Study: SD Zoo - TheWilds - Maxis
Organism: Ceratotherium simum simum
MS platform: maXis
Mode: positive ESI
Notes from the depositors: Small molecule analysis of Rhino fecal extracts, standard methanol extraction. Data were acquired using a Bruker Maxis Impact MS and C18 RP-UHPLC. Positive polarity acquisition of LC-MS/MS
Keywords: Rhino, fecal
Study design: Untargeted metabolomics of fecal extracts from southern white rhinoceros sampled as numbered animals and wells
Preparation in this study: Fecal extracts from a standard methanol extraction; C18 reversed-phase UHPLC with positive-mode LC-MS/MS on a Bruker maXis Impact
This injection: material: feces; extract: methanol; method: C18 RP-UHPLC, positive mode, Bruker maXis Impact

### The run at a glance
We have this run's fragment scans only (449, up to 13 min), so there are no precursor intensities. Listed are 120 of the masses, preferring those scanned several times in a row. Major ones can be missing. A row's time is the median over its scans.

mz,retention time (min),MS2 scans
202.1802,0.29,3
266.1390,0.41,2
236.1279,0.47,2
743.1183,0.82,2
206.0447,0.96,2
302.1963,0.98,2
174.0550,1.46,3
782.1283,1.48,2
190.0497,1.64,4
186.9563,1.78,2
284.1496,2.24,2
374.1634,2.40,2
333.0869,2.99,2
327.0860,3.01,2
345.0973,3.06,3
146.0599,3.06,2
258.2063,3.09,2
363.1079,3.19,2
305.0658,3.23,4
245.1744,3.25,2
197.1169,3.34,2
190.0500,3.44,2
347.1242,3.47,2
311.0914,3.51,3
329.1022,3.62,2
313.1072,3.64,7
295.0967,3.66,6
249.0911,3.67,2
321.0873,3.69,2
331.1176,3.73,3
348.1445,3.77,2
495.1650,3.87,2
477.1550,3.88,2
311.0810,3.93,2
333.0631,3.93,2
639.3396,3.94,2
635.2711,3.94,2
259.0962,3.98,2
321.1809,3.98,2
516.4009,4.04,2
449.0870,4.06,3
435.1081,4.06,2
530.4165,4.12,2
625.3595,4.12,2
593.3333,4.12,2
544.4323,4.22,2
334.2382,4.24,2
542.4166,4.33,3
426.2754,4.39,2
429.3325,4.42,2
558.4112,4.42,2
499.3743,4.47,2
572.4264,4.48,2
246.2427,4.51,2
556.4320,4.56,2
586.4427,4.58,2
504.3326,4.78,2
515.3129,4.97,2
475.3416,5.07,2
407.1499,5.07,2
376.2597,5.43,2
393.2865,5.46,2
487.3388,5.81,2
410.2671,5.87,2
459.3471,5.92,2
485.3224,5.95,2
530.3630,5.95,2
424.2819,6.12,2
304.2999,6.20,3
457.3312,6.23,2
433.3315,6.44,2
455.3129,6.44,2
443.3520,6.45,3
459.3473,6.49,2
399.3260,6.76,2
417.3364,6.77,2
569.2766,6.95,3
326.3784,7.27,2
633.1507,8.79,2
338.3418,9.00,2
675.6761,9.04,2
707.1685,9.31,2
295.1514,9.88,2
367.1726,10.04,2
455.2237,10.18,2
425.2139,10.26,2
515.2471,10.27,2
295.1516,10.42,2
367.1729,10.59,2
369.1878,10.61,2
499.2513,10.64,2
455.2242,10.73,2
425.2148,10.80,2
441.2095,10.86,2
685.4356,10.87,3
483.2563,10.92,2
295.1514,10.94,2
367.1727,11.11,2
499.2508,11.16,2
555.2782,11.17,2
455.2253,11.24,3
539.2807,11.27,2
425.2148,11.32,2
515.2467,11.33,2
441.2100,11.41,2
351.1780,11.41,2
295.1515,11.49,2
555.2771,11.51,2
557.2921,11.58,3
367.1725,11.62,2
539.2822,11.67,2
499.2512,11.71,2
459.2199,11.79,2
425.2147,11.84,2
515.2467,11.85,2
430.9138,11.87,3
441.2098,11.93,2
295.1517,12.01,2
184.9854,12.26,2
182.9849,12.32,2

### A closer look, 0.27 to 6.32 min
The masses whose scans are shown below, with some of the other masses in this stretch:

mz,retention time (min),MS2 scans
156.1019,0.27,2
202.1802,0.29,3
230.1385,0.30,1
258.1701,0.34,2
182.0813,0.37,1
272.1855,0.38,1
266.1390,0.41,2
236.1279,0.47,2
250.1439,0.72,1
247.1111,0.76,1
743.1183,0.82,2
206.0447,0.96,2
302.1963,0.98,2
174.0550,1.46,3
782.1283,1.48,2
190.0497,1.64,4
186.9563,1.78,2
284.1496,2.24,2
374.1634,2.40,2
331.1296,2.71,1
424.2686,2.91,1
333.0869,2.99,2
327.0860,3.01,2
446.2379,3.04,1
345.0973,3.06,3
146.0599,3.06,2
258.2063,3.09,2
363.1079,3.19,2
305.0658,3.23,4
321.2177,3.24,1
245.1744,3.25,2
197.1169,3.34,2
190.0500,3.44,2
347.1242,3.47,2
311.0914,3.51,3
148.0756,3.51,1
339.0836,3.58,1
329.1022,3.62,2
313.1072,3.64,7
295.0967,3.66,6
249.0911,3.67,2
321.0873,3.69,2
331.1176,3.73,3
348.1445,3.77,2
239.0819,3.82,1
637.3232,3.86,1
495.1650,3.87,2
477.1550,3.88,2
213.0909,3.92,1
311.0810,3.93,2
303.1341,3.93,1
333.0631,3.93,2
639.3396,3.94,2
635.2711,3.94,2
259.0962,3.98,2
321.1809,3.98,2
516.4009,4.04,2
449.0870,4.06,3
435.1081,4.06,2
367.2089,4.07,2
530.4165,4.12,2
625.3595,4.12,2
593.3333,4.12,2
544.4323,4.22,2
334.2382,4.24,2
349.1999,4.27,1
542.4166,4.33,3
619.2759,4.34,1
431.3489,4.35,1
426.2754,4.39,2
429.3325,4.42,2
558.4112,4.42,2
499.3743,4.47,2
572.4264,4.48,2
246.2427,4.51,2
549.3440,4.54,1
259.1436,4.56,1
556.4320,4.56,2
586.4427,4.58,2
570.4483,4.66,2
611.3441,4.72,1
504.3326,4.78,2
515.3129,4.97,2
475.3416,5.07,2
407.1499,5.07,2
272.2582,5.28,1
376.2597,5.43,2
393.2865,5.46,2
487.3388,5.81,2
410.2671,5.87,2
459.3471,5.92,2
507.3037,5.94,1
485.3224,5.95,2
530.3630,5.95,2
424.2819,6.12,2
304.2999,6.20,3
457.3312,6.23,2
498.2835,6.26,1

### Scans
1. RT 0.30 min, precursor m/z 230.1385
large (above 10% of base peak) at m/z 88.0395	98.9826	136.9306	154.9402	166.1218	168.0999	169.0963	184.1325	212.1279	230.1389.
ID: Composition C11H20NO4+; not identified further. Estimated probability 0.99.
Fragment ions:
88.0395: C3H6NO2+
166.1218: C10H16NO+ (loss of CH2O2 + H2O)
184.1325: C10H18NO2+ (loss of CH2O2)
212.1279: C11H18NO3+ (loss of H2O)
230.1389: C11H20NO4+ precursor

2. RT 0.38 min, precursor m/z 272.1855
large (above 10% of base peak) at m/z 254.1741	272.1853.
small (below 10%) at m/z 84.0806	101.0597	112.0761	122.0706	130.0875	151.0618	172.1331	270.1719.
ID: Composition C14H26NO4+; not identified further. Estimated probability 0.96.
Fragment ions:
84.0806: C5H10N+
101.0597: C5H9O2+
112.0761: C6H10NO+
172.1331: C9H18NO2+
254.1741: C14H24NO3+ (loss of H2O)
272.1853: C14H26NO4+ precursor

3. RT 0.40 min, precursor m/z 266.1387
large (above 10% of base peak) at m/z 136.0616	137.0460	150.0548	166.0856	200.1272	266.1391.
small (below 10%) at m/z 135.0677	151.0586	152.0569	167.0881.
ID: Tentative composition C14H20NO4+. This spectrum alone may not be enough to confirm it. Estimated probability 0.72.
Fragment ions:
150.0548: C8H8NO2+
166.0856: C9H12NO2+
200.1272: C10H18NO3+ (loss of C4H2O)
266.1391: C14H20NO4+ precursor

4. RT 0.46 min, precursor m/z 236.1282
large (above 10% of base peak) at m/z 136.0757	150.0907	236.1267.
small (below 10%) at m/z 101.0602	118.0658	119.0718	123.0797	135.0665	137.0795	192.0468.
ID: Composition C13H18NO3+; not identified further. Estimated probability 0.99.
Chance of each structure for C13H17NO3 [M+H]+:
17% N-(4-acetylphenyl)-5-hydroxypentanamide, CC(=O)c1ccc(NC(=O)CCCCO)cc1
83% something else
Fragment ions:
101.0602: C5H9O2+
118.0658: C8H8N+
123.0797: C8H11O+
136.0757: C8H10NO+
150.0907: C9H12NO+ (loss of C4H6O2)
236.1267: C13H18NO3+ precursor

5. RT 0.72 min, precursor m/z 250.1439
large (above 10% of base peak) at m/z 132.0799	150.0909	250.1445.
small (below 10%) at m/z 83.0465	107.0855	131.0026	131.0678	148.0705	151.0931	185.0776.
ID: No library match. Candidate ion formulas, none certain: C14H20NO3+, score 0.47.

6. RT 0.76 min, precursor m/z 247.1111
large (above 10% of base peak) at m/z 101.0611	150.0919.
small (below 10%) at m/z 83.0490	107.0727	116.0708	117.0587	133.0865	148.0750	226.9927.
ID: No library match. Candidate ion formulas, none certain: C10H19N2O3S+, score 0.77. The first would be C10H18N2O3S as [M+H]+. Under C10H19N2O3S+: assigned product ions: 150.0919 C9H12NO+, 148.0750 C9H10NO+, 133.0865 C6H13O3+, 116.0708 C5H10NO2+, 83.0490 C5H7O+.

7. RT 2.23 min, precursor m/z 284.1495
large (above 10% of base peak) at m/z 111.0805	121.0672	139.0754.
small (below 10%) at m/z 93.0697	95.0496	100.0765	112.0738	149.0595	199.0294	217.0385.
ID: Tentative composition C14H22NO5+. Estimated probability 0.61.
Fragment ions:
93.0697: C7H9+
95.0496: C6H7O+
100.0765: C5H10NO+
111.0805: C7H11O+
139.0754: C8H11O2+
149.0595: C9H9O2+

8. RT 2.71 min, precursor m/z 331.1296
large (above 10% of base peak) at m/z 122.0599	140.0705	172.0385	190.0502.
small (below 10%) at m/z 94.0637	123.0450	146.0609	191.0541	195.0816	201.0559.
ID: Tentative composition C17H19N2O5+. Estimated probability 0.51.
Fragment ions:
122.0599: C7H8NO+
140.0705: C7H10NO2+
146.0609: C9H8NO+
172.0385: C10H6NO2+
190.0502: C10H8NO3+

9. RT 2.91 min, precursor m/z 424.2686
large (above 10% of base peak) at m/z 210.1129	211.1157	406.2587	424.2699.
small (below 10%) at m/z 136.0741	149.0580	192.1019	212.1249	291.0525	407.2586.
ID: Composition C23H38NO6+; not identified further. Estimated probability 0.95.
Fragment ions:
192.1019: C11H14NO2+
210.1129: C11H16NO3+
406.2587: C23H36NO5+ (loss of H2O)
424.2699: C23H38NO6+ precursor

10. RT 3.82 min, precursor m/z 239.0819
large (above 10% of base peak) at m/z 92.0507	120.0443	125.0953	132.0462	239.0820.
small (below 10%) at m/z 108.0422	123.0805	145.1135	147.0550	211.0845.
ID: Tentative composition C14H11N2O2+. This spectrum alone may not be enough to confirm it.

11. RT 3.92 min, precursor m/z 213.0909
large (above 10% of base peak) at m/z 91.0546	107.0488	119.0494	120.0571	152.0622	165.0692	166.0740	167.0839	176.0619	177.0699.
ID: Likely formula C14H12O2 ([M+H]+, ion C14H13O2+). Estimated probability 0.90.
Chance of each structure for C14H12O2 [M+H]+:
8% 3-[(E)-2-(4-hydroxyphenyl)ethenyl]phenol, Oc1ccc(C=Cc2cccc(O)c2)cc1
7% stilbene-4,4'-diol, Oc1ccc(C=Cc2ccc(O)cc2)cc1
85% something else
Fragment ions:
91.0546: C7H7+
107.0488: C7H7O+
119.0494: C8H7O+ (loss of C6H6O)
120.0571: C8H8O+•
152.0622: C12H8+•
165.0692: C13H9+ (loss of CH4O2)
176.0619: C14H8+•
177.0699: C14H9+ (loss of 2 H2O)

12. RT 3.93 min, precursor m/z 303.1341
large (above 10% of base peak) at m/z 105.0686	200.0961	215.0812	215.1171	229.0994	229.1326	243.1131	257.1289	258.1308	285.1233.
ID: Likely formula C16H18N2O4 ([M+H]+, ion C16H19N2O4+). Estimated probability 0.94.
Chance of each structure for C16H18N2O4 [M+H]+:
14% C=CC1=C(C)C(=O)NC1=CC1=C(C)C(CCC(=O)O)C(=O)N1
13% C=CC1=C(C)C(=CC2=C(C)C(CCC(=O)O)C(=O)N2)NC1=O
73% something else
Fragment ions:
215.0812: C12H11N2O2+ (loss of C4H8O2)
215.1171: C13H15N2O+ (loss of C3H4O3)
229.1326: C14H17N2O+ (loss of C2H2O3)
243.1131: C14H15N2O2+ (loss of C2H4O2)
257.1289: C15H17N2O2+ (loss of CH2O2)
285.1233: C16H17N2O3+ (loss of H2O)

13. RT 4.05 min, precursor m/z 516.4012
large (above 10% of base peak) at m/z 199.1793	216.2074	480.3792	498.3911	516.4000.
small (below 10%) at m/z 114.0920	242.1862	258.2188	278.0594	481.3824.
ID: Tentative composition C27H54N3O6+. Estimated probability 0.90.
Fragment ions:
114.0920: C6H12NO+
216.2074: C11H26N3O+
242.1862: C12H24N3O2+
480.3792: C27H50N3O4+ (loss of 2 H2O)
498.3911: C27H52N3O5+ (loss of H2O)
516.4000: C27H54N3O6+ precursor

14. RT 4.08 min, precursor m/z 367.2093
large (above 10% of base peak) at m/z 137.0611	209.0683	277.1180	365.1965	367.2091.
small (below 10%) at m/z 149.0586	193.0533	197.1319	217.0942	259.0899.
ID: Tentative composition C18H32NaO6+. A better scan would help confirm this.

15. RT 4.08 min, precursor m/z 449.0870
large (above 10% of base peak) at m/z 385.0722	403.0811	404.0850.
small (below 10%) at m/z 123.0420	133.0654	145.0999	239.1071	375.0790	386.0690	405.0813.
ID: Tentative composition C24H17O9+. A better scan would help confirm this. Estimated probability 0.77.
Fragment ions:
133.0654: C9H9O+
385.0722: C23H13O6+ (loss of CH2O2 + H2O)
403.0811: C23H15O7+ (loss of CH2O2)

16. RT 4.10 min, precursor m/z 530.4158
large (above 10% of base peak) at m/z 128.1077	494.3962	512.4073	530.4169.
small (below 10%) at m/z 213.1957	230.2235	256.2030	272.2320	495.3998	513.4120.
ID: Likely formula C28H55N3O6 ([M+H]+, ion C28H56N3O6+). Estimated probability 0.90.
Fragment ions:
128.1077: C7H14NO+
213.1957: C12H25N2O+
230.2235: C12H28N3O+
272.2320: C14H30N3O2+
494.3962: C28H52N3O4+ (loss of 2 H2O)
512.4073: C28H54N3O5+ (loss of H2O)
530.4169: C28H56N3O6+ precursor

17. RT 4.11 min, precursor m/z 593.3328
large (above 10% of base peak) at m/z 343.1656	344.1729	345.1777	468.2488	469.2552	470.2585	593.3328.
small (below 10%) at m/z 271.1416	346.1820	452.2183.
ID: Likely formula C33H44N4O6 ([M+H]+, ion C33H45N4O6+). Estimated probability 0.87. Likely class: Tetrapyrroles and derivatives.
Chance of each structure for C33H44N4O6 [M+H]+:
12% CCC1=C(C)C(=O)NC1CC1=NC(=Cc2[nH]c(CC3NC(=O)C(CC)C3C)c(C)c2CCC(=O)O)C(CCC(=O)O)=C1C (in silico)
4% CCC=C(C)C(Cc1[nH]c(C=C2N=C(CC3NC(=O)C(C)=C3CC)C(C)=C2CCC(=O)O)c(CCC(=O)O)c1C)NC=O
84% something else
Fragment ions:
343.1656: C19H23N2O4+
344.1729: C19H24N2O4+•
468.2488: C26H34N3O5+
469.2552: C26H35N3O5+•
593.3328: C33H45N4O6+ precursor

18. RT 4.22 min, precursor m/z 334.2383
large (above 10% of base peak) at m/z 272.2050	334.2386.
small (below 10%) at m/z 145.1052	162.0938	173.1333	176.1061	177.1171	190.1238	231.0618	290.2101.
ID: Composition C20H32NO3+; not identified further. A better scan would help confirm this.

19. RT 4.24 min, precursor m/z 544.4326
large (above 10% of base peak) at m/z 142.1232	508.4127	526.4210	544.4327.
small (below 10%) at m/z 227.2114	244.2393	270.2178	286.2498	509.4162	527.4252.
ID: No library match. Candidate ion formulas, none certain: C29H58N3O6+, score 0.86. The first would be C29H57N3O6 as [M+H]+. Under C29H58N3O6+: peaks explained: 526.4210 C29H56N3O5+, 508.4127 C29H54N3O4+, 286.2498 C15H32N3O2+, 270.2178 C14H28N3O2+, 227.2114 C13H27N2O+, 142.1232 C8H16NO+. Neutral losses: H2O to 526.4210, 2 H2O to 508.4127.

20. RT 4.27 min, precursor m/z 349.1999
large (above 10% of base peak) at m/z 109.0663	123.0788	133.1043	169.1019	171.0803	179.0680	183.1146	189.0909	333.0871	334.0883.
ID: Tentative composition C20H29O5+. A better scan would help confirm this.

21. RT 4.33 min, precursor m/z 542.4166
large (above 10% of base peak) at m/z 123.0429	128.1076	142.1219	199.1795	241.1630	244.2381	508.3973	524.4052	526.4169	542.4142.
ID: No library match. No formula scored well. Neutral losses: H2O to 524.4052. By mass alone: 128.1076 C7H14NO+.

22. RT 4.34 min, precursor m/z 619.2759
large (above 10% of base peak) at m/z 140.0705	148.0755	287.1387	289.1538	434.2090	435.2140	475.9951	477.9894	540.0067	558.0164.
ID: Likely formula C33H38N4O8 ([M+H]+, ion C33H39N4O8+). Estimated probability 0.92.
Chance of each structure for C33H38N4O8 [M+H]+:
20% C=CC1=C(C)C(Cc2[nH]c(C3c4[nH]c(CC5NC(=O)C(C)=C5CCO)c(C)c4C(=O)C3C(=O)O)c(CCC(=O)O)c2C)NC1=O (in silico)
80% something else
Fragment ions:
140.0705: C7H10NO2+
148.0755: C9H10NO+
287.1387: C16H19N2O3+
289.1538: C16H21N2O3+
435.2140: C22H31N2O7+

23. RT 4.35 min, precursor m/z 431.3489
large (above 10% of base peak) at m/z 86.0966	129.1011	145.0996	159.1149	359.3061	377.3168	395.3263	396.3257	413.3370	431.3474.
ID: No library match. Candidate ion formulas, none certain: C23H47N2O5+, score 0.39. Neutral losses: H2O to 413.3370, 3 H2O to 377.3168. By mass alone: 86.0966 C5H12N+. Possible markers: 86.0966 (leucine or isoleucine immonium).

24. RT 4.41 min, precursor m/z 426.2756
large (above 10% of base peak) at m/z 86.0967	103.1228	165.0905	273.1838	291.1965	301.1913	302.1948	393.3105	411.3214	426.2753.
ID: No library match. No formula scored well. By mass alone: 103.1228 C5H15N2+, 86.0967 C5H12N+. Possible markers: 86.0967 (leucine or isoleucine immonium).

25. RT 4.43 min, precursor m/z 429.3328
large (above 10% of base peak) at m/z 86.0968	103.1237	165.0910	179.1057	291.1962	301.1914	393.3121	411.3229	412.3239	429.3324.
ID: Likely formula C23H44N2O5 ([M+H]+, ion C23H45N2O5+). Estimated probability 0.73.
Fragment ions:
86.0968: C5H12N+
103.1237: C5H15N2+
165.0910: C10H13O2+
179.1057: C11H15O2+
393.3121: C23H41N2O3+ (loss of 2 H2O)
411.3229: C23H43N2O4+ (loss of H2O)
429.3324: C23H45N2O5+ precursor

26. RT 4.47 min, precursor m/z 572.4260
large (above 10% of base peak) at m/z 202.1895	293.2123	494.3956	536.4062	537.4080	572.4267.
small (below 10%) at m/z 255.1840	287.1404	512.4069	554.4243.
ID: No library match. No formula scored well. Neutral losses: 2 H2O to 536.4062.

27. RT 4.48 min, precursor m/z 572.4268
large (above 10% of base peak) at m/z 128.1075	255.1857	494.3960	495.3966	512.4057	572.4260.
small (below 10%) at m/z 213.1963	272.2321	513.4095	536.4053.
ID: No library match. No formula scored well. Neutral losses: 2 H2O to 536.4053, C2H4O2 to 512.4057. By mass alone: 128.1075 C7H14NO+.

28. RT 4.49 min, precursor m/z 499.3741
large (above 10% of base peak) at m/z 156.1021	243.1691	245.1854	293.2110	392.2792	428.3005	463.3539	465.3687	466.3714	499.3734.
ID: Tentative composition C27H51N2O6+.

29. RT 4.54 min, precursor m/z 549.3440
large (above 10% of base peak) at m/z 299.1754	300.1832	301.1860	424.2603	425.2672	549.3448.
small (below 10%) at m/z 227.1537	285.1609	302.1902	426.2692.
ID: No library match. Candidate ion formulas, none certain: C32H45N4O4+, score 0.08.

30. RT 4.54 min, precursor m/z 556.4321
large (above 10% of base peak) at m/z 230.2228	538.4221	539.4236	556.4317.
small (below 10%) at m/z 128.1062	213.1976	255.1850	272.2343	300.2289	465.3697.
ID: Likely formula C30H57N3O6 ([M+H]+, ion C30H58N3O6+). Estimated probability 0.82.
Fragment ions:
128.1062: C7H14NO+
230.2228: C12H28N3O+
255.1850: C17H23N2+
300.2289: C15H30N3O3+
465.3697: C27H49N2O4+ (loss of C3H9NO2)
538.4221: C30H56N3O5+ (loss of H2O)
556.4317: C30H58N3O6+ precursor

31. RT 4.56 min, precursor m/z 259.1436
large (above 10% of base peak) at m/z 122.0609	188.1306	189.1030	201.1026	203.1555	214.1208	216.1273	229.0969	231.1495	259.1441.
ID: Tentative composition C15H19N2O2+. Estimated probability 0.54.
Fragment ions:
122.0609: C7H8NO+
188.1306: C12H16N2+•
189.1030: C11H13N2O+ (loss of C4H6O)
201.1026: C12H13N2O+ (loss of C3H6O)
229.0969: C13H13N2O2+ (loss of C2H6)
231.1495: C14H19N2O+ (loss of CO)
259.1441: C15H19N2O2+ precursor

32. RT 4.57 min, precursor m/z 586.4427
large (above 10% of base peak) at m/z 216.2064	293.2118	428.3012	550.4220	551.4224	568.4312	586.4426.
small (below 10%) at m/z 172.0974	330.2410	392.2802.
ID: Tentative composition C31H60N3O7+. Estimated probability 0.51.
Fragment ions:
172.0974: C8H14NO3+
216.2064: C11H26N3O+
293.2118: C18H29O3+
428.3012: C23H42NO6+
550.4220: C31H56N3O5+ (loss of 2 H2O)
568.4312: C31H58N3O6+ (loss of H2O)
586.4426: C31H60N3O7+ precursor

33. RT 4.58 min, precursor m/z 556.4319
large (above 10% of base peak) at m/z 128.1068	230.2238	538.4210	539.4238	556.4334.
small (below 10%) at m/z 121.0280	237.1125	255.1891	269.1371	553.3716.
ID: Tentative composition C30H58N3O6+. Estimated probability 0.61.
Fragment ions:
121.0280: C7H5O2+
128.1068: C7H14NO+
237.1125: C13H17O4+
538.4210: C30H56N3O5+ (loss of H2O)
556.4334: C30H58N3O6+ precursor

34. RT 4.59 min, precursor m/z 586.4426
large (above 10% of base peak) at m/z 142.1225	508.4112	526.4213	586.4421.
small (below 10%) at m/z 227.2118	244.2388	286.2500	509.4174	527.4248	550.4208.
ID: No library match. Candidate ion formulas, none certain: C31H60N3O7+, score 0.73. The first would be C31H59N3O7 as [M+H]+. Under C31H60N3O7+: assigned ions: 550.4208 C31H56N3O5+, 526.4213 C29H56N3O5+, 508.4112 C29H54N3O4+, 244.2388 C13H30N3O+, 227.2118 C13H27N2O+, 142.1225 C8H16NO+. Neutral losses: 2 H2O to 550.4208, C2H4O2 to 526.4213.

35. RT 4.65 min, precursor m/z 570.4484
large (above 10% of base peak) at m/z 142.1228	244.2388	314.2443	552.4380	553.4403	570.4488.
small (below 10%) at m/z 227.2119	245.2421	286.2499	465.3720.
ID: Tentative composition C31H60N3O6+. Estimated probability 0.51.
Fragment ions:
142.1228: C8H16NO+
227.2119: C13H27N2O+
244.2388: C13H30N3O+
314.2443: C16H32N3O3+
465.3720: C30H47N3O+•
552.4380: C31H58N3O5+ (loss of H2O)
570.4488: C31H60N3O6+ precursor

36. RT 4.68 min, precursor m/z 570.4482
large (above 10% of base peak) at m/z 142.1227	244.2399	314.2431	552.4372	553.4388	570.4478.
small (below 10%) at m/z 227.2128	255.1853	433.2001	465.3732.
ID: Tentative composition C31H60N3O6+. Estimated probability 0.51.
Fragment ions:
142.1227: C8H16NO+
227.2128: C13H27N2O+
255.1853: C17H23N2+
314.2431: C16H32N3O3+
465.3732: C30H47N3O+•
552.4372: C31H58N3O5+ (loss of H2O)
570.4478: C31H60N3O6+ precursor

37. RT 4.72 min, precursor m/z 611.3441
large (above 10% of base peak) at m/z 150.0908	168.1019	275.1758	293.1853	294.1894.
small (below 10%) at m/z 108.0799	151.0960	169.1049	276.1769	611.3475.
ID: Tentative composition C33H47N4O7+. A better scan would help confirm this. Estimated probability 0.83.
Fragment ions:
108.0799: C7H10N+
150.0908: C9H12NO+
168.1019: C9H14NO2+
275.1758: C16H23N2O2+
293.1853: C16H25N2O3+
611.3475: C33H47N4O7+ precursor

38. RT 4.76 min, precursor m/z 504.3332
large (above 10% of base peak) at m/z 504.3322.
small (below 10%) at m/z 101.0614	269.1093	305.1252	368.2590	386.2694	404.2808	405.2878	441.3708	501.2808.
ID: Tentative composition C29H46NO6+. A better scan would help confirm this. Estimated probability 0.76.
Fragment ions:
305.1252: C16H19NO5+•
368.2590: C24H34NO2+
386.2694: C24H36NO3+
404.2808: C24H38NO4+
405.2878: C24H39NO4+•
504.3322: C29H46NO6+ precursor

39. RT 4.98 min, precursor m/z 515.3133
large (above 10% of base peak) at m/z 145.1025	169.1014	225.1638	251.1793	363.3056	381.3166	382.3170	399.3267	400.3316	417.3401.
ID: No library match. No formula scored well. By mass alone: 169.1014 C13H13+.

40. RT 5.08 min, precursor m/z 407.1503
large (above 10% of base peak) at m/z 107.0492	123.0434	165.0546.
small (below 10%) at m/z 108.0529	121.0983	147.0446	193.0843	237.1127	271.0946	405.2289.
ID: Likely formula C24H22O6 ([M+H]+, ion C24H23O6+). Estimated probability 0.77.
Fragment ions:
107.0492: C7H7O+
147.0446: C9H7O2+
165.0546: C9H9O3+
237.1127: C13H17O4+

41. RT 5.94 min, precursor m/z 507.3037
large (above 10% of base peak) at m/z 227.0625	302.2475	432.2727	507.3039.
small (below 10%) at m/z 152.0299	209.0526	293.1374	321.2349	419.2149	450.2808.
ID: Likely formula C25H44N2O7 ([M+Na]+, ion C25H44N2NaO7+). Estimated probability 0.94. Likely class: Carboxylic acids and derivatives.
Chance of each structure for C25H44N2O7 [M+Na]+:
43% O=CCCCCCCCCCCCCCCCCC(=O)NC(CCC(=O)NCC(=O)O)C(=O)O
57% something else
Fragment ions:
209.0526: C7H10N2NaO4+
293.1374: C16H21O5+
302.2475: C20H32NO+
419.2149: C20H32N2NaO6+ (loss of C5H12O)
432.2727: C23H39NNaO5+ (loss of C2H5NO2)
450.2808: C23H41NNaO6+ (loss of C2H3NO)
507.3039: C25H44N2NaO7+ precursor

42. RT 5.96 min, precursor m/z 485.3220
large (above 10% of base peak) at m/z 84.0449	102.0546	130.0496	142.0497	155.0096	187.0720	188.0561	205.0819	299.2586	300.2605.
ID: Comes out with scan 41, and the two masses fit one molecule, C25H44N2O7, as [M+Na]+ there and [M+H]+ here. The ion is then C25H45N2O7+.
Fragment ions:
84.0449: C4H6NO+
102.0546: C4H8NO2+
130.0496: C5H8NO3+
142.0497: C6H8NO3+
155.0096: C5H3N2O4+
187.0720: C7H11N2O4+
188.0561: C7H10NO5+
205.0819: C7H13N2O5+
299.2586: C18H35O3+

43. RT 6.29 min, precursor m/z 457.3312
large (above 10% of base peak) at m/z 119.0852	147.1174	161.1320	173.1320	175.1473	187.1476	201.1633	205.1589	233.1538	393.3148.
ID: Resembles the [M+H]+ spectrum of Maslinic acid (CC1(C)CCC2(C(=O)O)CCC3(C)C(=CCC4C5(C)CC(O)C(O)C(C)(C)C5CCC43C)C2C1, m/z 473.3625); the precursor differs by -CH4. Likely C29H44O4, observed as [M+H]+. The formula is firmer than the structure.
Fragment ions:
119.0852: C9H11+
147.1174: C11H15+
161.1320: C12H17+
173.1320: C13H17+
175.1473: C13H19+
187.1476: C14H19+
201.1633: C15H21+
205.1589: C14H21O+
233.1538: C15H21O2+
393.3148: C28H41O+ (loss of CH2O2 + H2O)

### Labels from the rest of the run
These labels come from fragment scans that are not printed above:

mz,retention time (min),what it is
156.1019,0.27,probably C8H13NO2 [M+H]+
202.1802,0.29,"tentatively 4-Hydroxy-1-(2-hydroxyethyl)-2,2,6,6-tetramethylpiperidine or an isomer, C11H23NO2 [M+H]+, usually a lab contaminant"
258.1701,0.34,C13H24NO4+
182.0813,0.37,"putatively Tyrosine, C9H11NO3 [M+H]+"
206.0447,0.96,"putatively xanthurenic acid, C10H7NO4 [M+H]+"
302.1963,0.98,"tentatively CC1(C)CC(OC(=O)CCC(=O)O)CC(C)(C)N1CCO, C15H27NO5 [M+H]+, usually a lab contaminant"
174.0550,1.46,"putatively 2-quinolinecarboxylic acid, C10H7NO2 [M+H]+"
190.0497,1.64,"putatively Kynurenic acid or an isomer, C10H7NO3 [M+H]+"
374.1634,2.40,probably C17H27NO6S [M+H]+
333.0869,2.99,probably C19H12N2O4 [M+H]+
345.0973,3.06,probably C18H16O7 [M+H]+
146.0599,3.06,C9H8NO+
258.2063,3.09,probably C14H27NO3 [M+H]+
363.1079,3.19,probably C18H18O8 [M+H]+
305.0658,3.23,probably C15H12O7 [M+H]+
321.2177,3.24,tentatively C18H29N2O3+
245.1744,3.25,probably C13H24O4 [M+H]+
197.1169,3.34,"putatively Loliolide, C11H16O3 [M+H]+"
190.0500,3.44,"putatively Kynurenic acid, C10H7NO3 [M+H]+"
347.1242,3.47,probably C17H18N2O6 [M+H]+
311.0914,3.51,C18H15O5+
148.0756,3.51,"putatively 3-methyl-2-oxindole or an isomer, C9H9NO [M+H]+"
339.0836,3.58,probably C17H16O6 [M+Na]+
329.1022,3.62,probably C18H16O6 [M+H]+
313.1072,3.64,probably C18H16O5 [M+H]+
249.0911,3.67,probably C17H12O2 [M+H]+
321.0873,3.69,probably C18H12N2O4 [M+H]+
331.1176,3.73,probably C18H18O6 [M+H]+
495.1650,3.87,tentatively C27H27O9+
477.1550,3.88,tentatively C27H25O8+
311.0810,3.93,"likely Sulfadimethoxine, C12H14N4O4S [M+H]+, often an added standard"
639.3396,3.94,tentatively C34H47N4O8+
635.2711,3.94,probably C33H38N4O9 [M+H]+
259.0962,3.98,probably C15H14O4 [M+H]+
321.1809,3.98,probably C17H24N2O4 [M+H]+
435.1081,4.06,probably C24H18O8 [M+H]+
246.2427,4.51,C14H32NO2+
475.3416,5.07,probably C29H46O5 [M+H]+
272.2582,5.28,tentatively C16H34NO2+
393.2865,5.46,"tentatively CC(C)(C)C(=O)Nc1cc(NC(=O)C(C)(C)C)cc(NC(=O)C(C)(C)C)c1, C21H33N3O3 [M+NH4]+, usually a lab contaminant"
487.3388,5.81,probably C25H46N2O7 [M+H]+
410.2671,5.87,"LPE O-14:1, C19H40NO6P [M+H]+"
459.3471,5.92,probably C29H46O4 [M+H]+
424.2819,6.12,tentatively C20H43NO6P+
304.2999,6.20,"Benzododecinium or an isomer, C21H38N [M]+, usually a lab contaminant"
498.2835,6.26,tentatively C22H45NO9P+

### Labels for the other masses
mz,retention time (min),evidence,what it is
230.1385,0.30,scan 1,C11H20NO4+
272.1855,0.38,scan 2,C14H26NO4+
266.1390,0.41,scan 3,tentatively C14H20NO4+
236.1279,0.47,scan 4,C13H18NO3+
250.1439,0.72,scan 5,unknown
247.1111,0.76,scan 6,unknown
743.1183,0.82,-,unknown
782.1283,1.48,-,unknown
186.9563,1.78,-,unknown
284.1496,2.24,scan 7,tentatively C14H22NO5+
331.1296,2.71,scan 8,tentatively C17H19N2O5+
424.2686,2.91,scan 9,C23H38NO6+
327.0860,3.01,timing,probably [M+H-H2O]+ of the molecule that gives 345.0973 (C18H16O7)
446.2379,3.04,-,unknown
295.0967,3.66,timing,probably [M+H-2H2O]+ of the molecule that gives 331.1176 (C18H18O6)
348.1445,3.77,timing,probably [M+NH4]+ of the molecule that gives 331.1176 (C18H18O6)
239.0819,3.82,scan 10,tentatively C14H11N2O2+
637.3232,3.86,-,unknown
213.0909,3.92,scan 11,probably C14H12O2 [M+H]+
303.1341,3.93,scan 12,probably C16H18N2O4 [M+H]+
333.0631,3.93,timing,"probably [M+Na]+ of the molecule that gives 311.0810 (likely Sulfadimethoxine), often an added standard"
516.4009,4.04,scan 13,tentatively C27H54N3O6+
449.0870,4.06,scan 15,tentatively C24H17O9+
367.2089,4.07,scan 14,tentatively C18H32NaO6+
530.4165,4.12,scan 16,probably C28H55N3O6 [M+H]+
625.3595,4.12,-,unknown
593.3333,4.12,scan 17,probably C33H44N4O6 [M+H]+
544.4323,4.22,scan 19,unknown
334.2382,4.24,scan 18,probably C20H32NO3+
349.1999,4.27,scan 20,tentatively C20H29O5+
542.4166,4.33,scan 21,unknown
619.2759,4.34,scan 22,probably C33H38N4O8 [M+H]+
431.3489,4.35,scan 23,unknown
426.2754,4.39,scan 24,unknown
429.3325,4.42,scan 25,probably C23H44N2O5 [M+H]+
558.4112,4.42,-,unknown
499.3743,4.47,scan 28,tentatively C27H51N2O6+
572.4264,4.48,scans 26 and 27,unknown
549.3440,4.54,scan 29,unknown
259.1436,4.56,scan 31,tentatively C15H19N2O2+
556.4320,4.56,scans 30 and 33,probably C30H57N3O6 [M+H]+
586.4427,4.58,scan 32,tentatively C31H60N3O7+
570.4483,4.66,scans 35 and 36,tentatively C31H60N3O6+
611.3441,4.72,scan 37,tentatively C33H47N4O7+
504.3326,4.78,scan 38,tentatively C29H46NO6+
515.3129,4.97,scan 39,unknown
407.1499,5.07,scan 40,probably C24H22O6 [M+H]+
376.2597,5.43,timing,"probably [M+H]+ of the molecule that gives 393.2865 (C21H33N3O3), usually a lab contaminant"
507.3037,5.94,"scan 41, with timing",probably [M+Na]+ of the molecule that gives 485.3224 (C25H44N2O7)
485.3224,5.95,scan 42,probably C25H44N2O7 [M+H]+
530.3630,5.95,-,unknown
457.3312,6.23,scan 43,probably C29H44O4 [M+H]+

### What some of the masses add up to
- At 3.06 min, 2 masses probably come from one molecule, C18H16O7: 345.0973 [M+H]+ and 327.0860 [M+H-H2O]+.
- At 3.73 min, 3 masses probably come from one molecule, C18H18O6: 331.1176 [M+H]+, 348.1445 [M+NH4]+ and 295.0967 [M+H-2H2O]+.
- At 3.93 min, 2 masses probably come from one molecule, likely Sulfadimethoxine (C12H14N4O4S), often an added standard: 311.0810 [M+H]+ and 333.0631 [M+Na]+.
- At 5.46 min, 2 masses probably come from one molecule, tentatively CC(C)(C)C(=O)Nc1cc(NC(=O)C(C)(C)C)cc(NC(=O)C(C)(C)C)c1 (C21H33N3O3), usually a lab contaminant: 393.2865 [M+NH4]+ and 376.2597 [M+H]+.
- At 5.95 min, 2 masses probably come from one molecule, C25H44N2O7: 485.3224 [M+H]+ and 507.3037 [M+Na]+.